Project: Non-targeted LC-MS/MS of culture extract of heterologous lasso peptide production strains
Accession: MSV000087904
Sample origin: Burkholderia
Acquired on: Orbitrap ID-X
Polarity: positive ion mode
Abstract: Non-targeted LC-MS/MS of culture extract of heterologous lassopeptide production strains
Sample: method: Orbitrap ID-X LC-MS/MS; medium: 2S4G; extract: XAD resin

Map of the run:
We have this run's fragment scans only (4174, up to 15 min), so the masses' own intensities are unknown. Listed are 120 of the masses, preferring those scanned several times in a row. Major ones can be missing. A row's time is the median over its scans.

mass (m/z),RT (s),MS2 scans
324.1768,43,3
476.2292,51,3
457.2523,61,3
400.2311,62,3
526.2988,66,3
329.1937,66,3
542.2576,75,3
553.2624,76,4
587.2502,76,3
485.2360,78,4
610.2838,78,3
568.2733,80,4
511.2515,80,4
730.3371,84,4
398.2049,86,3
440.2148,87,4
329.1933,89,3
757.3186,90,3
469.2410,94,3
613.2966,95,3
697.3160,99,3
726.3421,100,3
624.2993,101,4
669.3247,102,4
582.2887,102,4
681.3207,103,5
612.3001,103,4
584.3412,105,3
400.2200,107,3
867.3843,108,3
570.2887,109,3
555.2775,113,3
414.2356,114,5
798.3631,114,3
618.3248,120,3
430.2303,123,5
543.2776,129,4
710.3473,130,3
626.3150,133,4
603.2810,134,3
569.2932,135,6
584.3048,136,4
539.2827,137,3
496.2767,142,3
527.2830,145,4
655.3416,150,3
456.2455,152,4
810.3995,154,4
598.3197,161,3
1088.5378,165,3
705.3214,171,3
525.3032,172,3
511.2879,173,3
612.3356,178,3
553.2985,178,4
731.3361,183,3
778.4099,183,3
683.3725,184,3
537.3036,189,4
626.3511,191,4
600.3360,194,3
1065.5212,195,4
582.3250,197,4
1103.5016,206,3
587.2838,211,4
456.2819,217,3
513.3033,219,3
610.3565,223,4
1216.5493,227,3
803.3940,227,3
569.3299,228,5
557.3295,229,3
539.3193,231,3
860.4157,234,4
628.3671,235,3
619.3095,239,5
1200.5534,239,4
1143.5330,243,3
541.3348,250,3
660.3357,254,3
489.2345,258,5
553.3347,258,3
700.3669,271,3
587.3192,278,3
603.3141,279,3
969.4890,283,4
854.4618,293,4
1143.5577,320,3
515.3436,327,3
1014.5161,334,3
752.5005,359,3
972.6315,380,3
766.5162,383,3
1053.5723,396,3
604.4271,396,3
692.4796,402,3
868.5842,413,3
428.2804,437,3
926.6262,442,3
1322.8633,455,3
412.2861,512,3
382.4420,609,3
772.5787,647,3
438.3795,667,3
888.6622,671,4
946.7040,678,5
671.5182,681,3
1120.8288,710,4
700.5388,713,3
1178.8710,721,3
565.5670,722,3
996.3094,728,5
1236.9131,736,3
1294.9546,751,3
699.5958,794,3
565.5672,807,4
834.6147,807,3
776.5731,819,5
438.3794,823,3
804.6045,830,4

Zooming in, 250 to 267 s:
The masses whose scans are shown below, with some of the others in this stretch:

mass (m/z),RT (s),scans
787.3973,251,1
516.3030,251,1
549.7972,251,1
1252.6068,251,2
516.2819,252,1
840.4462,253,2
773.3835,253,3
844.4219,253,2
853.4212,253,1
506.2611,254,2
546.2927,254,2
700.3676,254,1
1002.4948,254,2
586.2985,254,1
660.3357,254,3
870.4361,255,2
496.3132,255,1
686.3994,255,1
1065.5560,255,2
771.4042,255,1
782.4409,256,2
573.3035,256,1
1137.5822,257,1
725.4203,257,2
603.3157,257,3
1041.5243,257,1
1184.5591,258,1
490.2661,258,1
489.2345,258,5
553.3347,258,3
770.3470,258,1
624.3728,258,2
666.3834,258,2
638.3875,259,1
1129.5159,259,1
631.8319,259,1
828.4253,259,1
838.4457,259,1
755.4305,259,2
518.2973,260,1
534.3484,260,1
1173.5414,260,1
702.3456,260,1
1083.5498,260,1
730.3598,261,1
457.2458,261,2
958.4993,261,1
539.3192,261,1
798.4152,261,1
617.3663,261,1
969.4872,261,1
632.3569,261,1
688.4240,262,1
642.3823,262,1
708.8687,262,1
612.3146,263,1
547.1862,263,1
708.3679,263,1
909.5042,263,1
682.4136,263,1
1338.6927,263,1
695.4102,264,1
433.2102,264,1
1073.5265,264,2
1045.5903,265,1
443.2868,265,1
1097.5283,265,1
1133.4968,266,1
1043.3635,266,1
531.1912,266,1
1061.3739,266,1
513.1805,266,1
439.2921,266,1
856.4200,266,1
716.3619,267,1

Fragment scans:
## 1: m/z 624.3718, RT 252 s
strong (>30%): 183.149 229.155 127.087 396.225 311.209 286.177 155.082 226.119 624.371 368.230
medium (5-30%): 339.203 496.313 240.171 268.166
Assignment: Ion C29H50N7O8+, likely [M+H]+ of C29H49N7O8; structure open. Estimated probability 0.99.
Peak assignments: 624.371: C29H50N7O8+ (precursor) | 496.313: C24H42N5O6+ | 396.225: C18H30N5O5+ | 368.230: C17H30N5O4+ | 339.203: C16H27N4O4+ | 311.209: C15H27N4O3+ | 268.166: C13H22N3O3+ | 240.171: C12H22N3O2+ | 229.155: C11H21N2O3+ | 226.119: C10H16N3O3+ | 183.149: C10H19N2O+

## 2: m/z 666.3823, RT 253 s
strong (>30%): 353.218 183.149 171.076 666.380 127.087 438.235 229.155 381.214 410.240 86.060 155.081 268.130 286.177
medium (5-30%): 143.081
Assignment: Ion C31H52N7O9+, likely [M+H]+ of C31H51N7O9; structure open. Estimated probability 0.98.
Peak assignments: 666.380: C31H52N7O9+ (precursor) | 438.235: C20H32N5O6+ | 381.214: C18H29N4O5+ | 229.155: C11H21N2O3+ | 183.149: C10H19N2O+ | 171.076: C7H11N2O3+ | 143.081: C6H11N2O2+ | 86.060: C4H8NO+

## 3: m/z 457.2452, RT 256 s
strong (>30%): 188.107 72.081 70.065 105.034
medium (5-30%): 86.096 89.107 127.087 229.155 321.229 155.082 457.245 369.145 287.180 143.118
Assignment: Ion C24H33N4O5+, likely [M+H]+ of C24H32N4O5; structure open. Estimated probability 0.96.
Peak assignments: 457.245: C24H33N4O5+ (precursor) | 369.145: C20H21N2O5+ | 321.229: C17H29N4O2+ | 287.180: C22H23+ | 229.155: C11H21N2O3+ | 188.107: C12H14NO+ | 143.118: C7H15N2O+ | 105.034: C7H5O+ | 89.107: C4H13N2+ | 86.096: C5H12N+ | 72.081: C4H10N+ | 70.065: C4H8N+
Candidates for C24H32N4O5 [M+H]+, with the chance of each: NCCCCNC(=O)C(CCCCNC(=O)c1ccccc1)NC(=O)c1cccc(O)c1O (in silico): 0.16 | none of these: 0.84

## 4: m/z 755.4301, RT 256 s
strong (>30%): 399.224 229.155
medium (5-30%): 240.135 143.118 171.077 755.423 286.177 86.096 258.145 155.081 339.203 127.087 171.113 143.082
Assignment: By mass alone: 171.113 C8H15N2O2+, 171.077 C7H11N2O3+, 143.118 C7H15N2O+, 143.082 C6H11N2O2+, 86.096 C5H12N+.

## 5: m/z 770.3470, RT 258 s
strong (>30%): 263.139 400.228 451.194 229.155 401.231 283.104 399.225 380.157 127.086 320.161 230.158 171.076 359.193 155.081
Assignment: By mass alone: 171.076 C7H11N2O3+.

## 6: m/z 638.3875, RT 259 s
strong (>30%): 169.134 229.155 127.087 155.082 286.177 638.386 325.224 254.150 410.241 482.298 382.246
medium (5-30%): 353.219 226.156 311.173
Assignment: Best ion formula, uncertain: C30H52N7O8+. Estimated probability 0.52.
Peak assignments: 638.386: C30H52N7O8+ (precursor) | 482.298: C23H40N5O6+ | 325.224: C16H29N4O3+ | 254.150: C12H20N3O3+ | 229.155: C11H21N2O3+ | 226.156: C11H20N3O2+ | 169.134: C9H17N2O+

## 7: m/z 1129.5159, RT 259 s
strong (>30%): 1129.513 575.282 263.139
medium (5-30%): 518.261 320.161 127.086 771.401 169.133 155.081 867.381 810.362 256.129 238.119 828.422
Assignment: By mass alone: 169.133 C9H17N2O+.

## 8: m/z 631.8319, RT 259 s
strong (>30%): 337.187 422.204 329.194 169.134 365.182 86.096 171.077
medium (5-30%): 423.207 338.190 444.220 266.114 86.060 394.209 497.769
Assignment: By mass alone: 171.077 C7H11N2O3+, 169.134 C9H17N2O+, 86.096 C5H12N+, 86.060 C4H8NO+. Commonly read as 86.096 (leucine or isoleucine immonium), though other structures fit.

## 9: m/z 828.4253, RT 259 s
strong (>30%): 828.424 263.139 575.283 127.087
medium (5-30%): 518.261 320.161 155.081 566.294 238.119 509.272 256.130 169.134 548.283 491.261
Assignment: By mass alone: 169.134 C9H17N2O+.

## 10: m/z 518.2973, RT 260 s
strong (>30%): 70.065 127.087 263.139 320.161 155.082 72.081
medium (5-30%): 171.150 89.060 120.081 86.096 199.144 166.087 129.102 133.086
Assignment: Ion C26H40N5O6+, likely [M+H]+ of C26H39N5O6; structure open. Estimated probability 0.99.
Peak assignments: 320.161: C16H22N3O4+ | 263.139: C14H19N2O3+ | 199.144: C10H19N2O2+ | 171.150: C9H19N2O+ | 166.087: C9H12NO2+ | 129.102: C6H13N2O+ | 120.081: C8H10N+ | 86.096: C5H12N+ | 72.081: C4H10N+ | 70.065: C4H8N+
Candidates for C26H39N5O6 [M+H]+, with the chance of each: CC(C)C(N)C(=O)NC(C(=O)NCC(=O)N1CCCC1C(=O)NC(Cc1ccccc1)C(=O)O)C(C)C (in silico): 0.18 | none of these: 0.82

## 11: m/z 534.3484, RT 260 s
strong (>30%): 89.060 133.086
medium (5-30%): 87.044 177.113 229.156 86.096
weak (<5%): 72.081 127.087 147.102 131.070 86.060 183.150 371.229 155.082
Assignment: The ion is C23H52NO12+. Estimated probability 0.99.
Peak assignments: 177.113: C8H17O4+ | 147.102: C7H15O3+ | 133.086: C6H13O3+ | 89.060: C4H9O2+ | 87.044: C4H7O2+

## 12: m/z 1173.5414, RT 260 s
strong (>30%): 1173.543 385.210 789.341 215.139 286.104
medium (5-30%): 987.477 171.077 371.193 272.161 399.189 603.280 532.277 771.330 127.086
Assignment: By mass alone: 171.077 C7H11N2O3+.

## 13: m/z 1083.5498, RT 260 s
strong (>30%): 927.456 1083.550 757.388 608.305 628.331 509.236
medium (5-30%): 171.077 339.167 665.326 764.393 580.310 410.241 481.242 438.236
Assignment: By mass alone: 171.077 C7H11N2O3+.

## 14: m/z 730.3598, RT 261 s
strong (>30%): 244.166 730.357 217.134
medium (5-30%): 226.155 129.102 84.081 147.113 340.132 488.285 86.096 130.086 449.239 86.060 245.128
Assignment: Ion C35H52N7O8S+, likely [M+H]+ of C35H51N7O8S; structure open. Estimated probability 0.90.
Peak assignments: 730.357: C35H52N7O8S+ (precursor) | 245.128: C14H17N2O2+ | 244.166: C11H22N3O3+ | 226.155: C11H20N3O2+ | 217.134: C13H17N2O+ | 147.113: C6H15N2O2+ | 130.086: C6H12NO2+ | 129.102: C6H13N2O+ | 86.096: C5H12N+ | 86.060: C4H8NO+ | 84.081: C5H10N+
Candidates for C35H51N7O8S [M+H]+, with the chance of each: CSCCC(NC(=O)C1CCC(=O)N1)C(=O)N1CCCC1C(=O)NC(Cc1ccccc1)C(=O)N1CCCC1C(=O)NC(CCCCN)C(=O)O (in silico): 0.23 | none of these: 0.77

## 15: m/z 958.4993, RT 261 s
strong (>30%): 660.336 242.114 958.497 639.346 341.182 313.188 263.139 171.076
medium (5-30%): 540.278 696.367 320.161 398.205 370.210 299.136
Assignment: By mass alone: 171.076 C7H11N2O3+.

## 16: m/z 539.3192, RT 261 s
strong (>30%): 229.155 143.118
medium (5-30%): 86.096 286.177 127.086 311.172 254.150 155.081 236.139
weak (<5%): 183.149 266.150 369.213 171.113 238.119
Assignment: Ion C25H43N6O7+, likely [M+H]+ of C25H42N6O7; structure open. Estimated probability 0.98.
Peak assignments: 369.213: C17H29N4O5+ | 311.172: C14H23N4O4+ | 286.177: C13H24N3O4+ | 266.150: C13H20N3O3+ | 254.150: C12H20N3O3+ | 236.139: C12H18N3O2+ | 229.155: C11H21N2O3+ | 183.149: C10H19N2O+ | 171.113: C8H15N2O2+ | 143.118: C7H15N2O+ | 86.096: C5H12N+

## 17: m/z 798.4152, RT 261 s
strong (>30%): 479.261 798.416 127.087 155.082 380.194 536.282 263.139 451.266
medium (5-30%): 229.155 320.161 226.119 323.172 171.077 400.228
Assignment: By mass alone: 171.077 C7H11N2O3+.

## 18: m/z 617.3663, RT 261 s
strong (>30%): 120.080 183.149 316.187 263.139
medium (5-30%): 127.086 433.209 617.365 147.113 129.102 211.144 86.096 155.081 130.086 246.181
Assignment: Best ion formula, uncertain: C31H49N6O7+. Estimated probability 0.81.
Peak assignments: 617.365: C31H49N6O7+ (precursor) | 433.209: C21H29N4O6+ | 316.187: C14H26N3O5+ | 263.139: C14H19N2O3+ | 246.181: C11H24N3O3+ | 211.144: C11H19N2O2+ | 183.149: C10H19N2O+ | 147.113: C6H15N2O2+ | 130.086: C6H12NO2+ | 129.102: C6H13N2O+ | 120.080: C8H10N+ | 86.096: C5H12N+

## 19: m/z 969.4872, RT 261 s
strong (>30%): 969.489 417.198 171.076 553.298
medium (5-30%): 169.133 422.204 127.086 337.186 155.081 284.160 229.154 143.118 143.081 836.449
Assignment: By mass alone: 171.076 C7H11N2O3+, 143.081 C6H11N2O2+.

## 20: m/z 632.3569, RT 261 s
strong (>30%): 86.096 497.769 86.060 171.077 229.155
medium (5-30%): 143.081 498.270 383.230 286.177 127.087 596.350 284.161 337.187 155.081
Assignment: By mass alone: 171.077 C7H11N2O3+, 143.081 C6H11N2O2+, 86.096 C5H12N+, 86.060 C4H8NO+. Commonly read as 86.096 (leucine or isoleucine immonium), though other structures fit.

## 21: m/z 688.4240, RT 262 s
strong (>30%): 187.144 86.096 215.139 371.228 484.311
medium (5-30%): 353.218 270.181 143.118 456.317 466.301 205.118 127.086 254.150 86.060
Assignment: Ion C31H58N7O10+, likely [M+H]+ of C31H57N7O10; structure open. Estimated probability 0.96.
Peak assignments: 270.181: C13H24N3O3+ | 254.150: C12H20N3O3+ | 215.139: C10H19N2O3+ | 205.118: C8H17N2O4+ | 187.144: C9H19N2O2+ | 143.118: C7H15N2O+ | 86.096: C5H12N+ | 86.060: C4H8NO+

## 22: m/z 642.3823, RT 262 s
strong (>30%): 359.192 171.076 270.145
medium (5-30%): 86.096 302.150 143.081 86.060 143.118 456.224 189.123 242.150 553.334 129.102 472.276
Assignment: Ion C29H52N7O9+, likely [M+H]+ of C29H51N7O9; structure open. Estimated probability 0.83.
Peak assignments: 553.334: C26H45N6O7+ | 472.276: C21H38N5O7+ | 456.224: C22H34NO9+ | 359.192: C15H27N4O6+ | 302.150: C16H20N3O3+ | 270.145: C12H20N3O4+ | 242.150: C11H20N3O3+ | 189.123: C8H17N2O3+ | 171.076: C7H11N2O3+ | 143.118: C7H15N2O+ | 143.081: C6H11N2O2+ | 129.102: C6H13N2O+ | 86.096: C5H12N+ | 86.060: C4H8NO+

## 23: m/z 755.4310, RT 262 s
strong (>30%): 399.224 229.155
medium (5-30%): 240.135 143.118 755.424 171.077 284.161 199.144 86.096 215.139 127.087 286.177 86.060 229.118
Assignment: By mass alone: 171.077 C7H11N2O3+, 143.118 C7H15N2O+, 86.096 C5H12N+, 86.060 C4H8NO+.

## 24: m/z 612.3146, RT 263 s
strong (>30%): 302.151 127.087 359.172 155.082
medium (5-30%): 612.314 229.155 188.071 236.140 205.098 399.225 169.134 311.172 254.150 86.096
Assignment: By mass alone: 169.134 C9H17N2O+, 86.096 C5H12N+. Ranked ion formulas (unconfirmed): C29H46N3O11+ 0.14.

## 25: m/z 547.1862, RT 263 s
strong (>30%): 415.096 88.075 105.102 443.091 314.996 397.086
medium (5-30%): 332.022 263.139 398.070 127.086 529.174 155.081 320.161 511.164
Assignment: Mass differences fit 2 H2O to 511.164. By mass alone: 105.102 C4H13N2O+, 88.075 C4H10NO+. Ranked ion formulas (unconfirmed): C25H31N4O8S+ 0.28.

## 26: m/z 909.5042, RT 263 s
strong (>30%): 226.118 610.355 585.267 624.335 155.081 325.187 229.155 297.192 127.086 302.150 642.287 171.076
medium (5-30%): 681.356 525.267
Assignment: By mass alone: 171.076 C7H11N2O3+.

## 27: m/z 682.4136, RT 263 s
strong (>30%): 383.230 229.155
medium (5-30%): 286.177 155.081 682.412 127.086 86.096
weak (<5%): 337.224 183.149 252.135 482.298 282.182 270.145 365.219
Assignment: Best ion formula, uncertain: C32H56N7O9+. Another ion of the same compound would help confirm this. Estimated probability 0.56.
Peak assignments: 682.412: C32H56N7O9+ (precursor) | 383.230: C18H31N4O5+ | 337.224: C17H29N4O3+ | 229.155: C11H21N2O3+ | 86.096: C5H12N+

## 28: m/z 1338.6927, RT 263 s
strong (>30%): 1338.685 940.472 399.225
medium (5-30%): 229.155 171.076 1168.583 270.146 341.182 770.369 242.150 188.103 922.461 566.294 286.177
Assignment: By mass alone: 171.076 C7H11N2O3+.

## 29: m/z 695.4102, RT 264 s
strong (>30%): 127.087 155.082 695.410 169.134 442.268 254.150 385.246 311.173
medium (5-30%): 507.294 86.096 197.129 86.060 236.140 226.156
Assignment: By mass alone: 169.134 C9H17N2O+, 86.096 C5H12N+, 86.060 C4H8NO+. Commonly read as 86.096 (leucine or isoleucine immonium), though other structures fit.

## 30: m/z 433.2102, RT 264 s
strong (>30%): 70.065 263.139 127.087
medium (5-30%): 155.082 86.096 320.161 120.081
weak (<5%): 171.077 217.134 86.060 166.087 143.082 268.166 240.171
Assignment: Ion C21H29N4O6+, likely [M+H]+ of C21H28N4O6; structure open. Estimated probability 1.00.
Peak assignments: 320.161: C16H22N3O4+ | 263.139: C14H19N2O3+ | 120.081: C8H10N+ | 86.096: C5H12N+ | 70.065: C4H8N+
Candidates for C21H28N4O6 [M+H]+, with the chance of each: O=C(O)C(Cc1ccccc1)NC(=O)C1CCCN1C(=O)CNC(=O)C1CC(O)CN1 (in silico): 0.11 | none of these: 0.89

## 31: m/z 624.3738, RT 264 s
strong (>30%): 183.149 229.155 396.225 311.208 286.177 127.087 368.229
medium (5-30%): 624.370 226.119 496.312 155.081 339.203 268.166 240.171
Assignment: Ion C29H50N7O8+, likely [M+H]+ of C29H49N7O8; structure open. Estimated probability 0.99. Likely class: Polypeptides.
Peak assignments: 624.370: C29H50N7O8+ (precursor) | 496.312: C24H42N5O6+ | 396.225: C18H30N5O5+ | 311.208: C15H27N4O3+ | 268.166: C13H22N3O3+ | 240.171: C12H22N3O2+ | 229.155: C11H21N2O3+ | 226.119: C10H16N3O3+ | 183.149: C10H19N2O+

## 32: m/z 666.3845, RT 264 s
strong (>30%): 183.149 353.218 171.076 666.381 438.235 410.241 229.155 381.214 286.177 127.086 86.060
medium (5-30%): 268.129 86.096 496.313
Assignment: Ion C31H52N7O9+, likely [M+H]+ of C31H51N7O9; structure open. Estimated probability 0.98.
Peak assignments: 666.381: C31H52N7O9+ (precursor) | 496.313: C24H42N5O6+ | 438.235: C20H32N5O6+ | 410.241: C19H32N5O5+ | 381.214: C18H29N4O5+ | 268.129: C12H18N3O4+ | 229.155: C11H21N2O3+ | 183.149: C10H19N2O+ | 171.076: C7H11N2O3+ | 86.096: C5H12N+ | 86.060: C4H8NO+

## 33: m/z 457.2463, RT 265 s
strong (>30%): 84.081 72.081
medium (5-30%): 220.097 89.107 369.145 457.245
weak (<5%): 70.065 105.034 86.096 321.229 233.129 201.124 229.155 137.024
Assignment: Ion C24H33N4O5+, likely [M+H]+ of C24H32N4O5; structure open. Estimated probability 0.94.
Peak assignments: 457.245: C24H33N4O5+ (precursor) | 369.145: C20H21N2O5+ | 220.097: C12H14NO3+ | 105.034: C7H5O+ | 89.107: C4H13N2+ | 86.096: C5H12N+ | 84.081: C5H10N+ | 72.081: C4H10N+ | 70.065: C4H8N+

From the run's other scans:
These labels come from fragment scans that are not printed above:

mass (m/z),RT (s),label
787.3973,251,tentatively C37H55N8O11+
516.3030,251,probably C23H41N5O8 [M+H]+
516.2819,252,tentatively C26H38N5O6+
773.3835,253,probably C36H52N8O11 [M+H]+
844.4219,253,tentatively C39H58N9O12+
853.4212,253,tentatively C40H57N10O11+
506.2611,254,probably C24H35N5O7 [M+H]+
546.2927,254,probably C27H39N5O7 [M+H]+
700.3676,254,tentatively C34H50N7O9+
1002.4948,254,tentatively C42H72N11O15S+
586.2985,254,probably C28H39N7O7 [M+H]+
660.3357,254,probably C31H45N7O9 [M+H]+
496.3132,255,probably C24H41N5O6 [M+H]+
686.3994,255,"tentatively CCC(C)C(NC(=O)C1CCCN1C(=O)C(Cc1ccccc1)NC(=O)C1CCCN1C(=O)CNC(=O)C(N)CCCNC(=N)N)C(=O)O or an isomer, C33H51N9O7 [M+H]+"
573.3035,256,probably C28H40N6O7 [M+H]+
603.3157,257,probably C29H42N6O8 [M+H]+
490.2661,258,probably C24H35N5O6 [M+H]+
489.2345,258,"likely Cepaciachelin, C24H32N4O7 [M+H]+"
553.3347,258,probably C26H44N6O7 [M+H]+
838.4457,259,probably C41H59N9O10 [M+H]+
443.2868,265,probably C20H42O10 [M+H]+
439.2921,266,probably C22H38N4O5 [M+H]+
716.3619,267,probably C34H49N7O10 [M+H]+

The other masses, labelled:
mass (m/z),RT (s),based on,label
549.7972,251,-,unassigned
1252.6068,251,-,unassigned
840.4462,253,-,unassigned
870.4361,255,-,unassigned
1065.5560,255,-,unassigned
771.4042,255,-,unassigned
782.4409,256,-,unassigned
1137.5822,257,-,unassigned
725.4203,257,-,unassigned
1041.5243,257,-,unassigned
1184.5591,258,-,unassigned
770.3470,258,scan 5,unassigned
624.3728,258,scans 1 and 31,probably C29H49N7O8 [M+H]+
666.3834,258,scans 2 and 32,probably C31H51N7O9 [M+H]+
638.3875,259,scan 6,tentatively C30H52N7O8+
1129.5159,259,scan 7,unassigned
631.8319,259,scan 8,unassigned
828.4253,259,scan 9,unassigned
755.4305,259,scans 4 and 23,unassigned
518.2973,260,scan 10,probably C26H39N5O6 [M+H]+
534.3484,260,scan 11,C23H52NO12+
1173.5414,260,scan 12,unassigned
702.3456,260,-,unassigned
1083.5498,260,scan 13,unassigned
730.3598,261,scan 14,probably C35H51N7O8S [M+H]+
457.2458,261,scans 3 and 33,probably C24H32N4O5 [M+H]+
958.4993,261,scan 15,unassigned
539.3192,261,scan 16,probably C25H42N6O7 [M+H]+
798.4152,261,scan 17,unassigned
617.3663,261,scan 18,tentatively C31H49N6O7+
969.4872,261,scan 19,unassigned
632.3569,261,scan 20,unassigned
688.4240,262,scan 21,probably C31H57N7O10 [M+H]+
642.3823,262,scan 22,probably C29H51N7O9 [M+H]+
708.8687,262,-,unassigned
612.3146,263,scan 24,unassigned
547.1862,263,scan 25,unassigned
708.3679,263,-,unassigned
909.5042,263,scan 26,unassigned
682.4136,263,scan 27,tentatively C32H56N7O9+
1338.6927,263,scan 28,unassigned
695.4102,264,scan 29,unassigned
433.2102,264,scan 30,probably C21H28N4O6 [M+H]+
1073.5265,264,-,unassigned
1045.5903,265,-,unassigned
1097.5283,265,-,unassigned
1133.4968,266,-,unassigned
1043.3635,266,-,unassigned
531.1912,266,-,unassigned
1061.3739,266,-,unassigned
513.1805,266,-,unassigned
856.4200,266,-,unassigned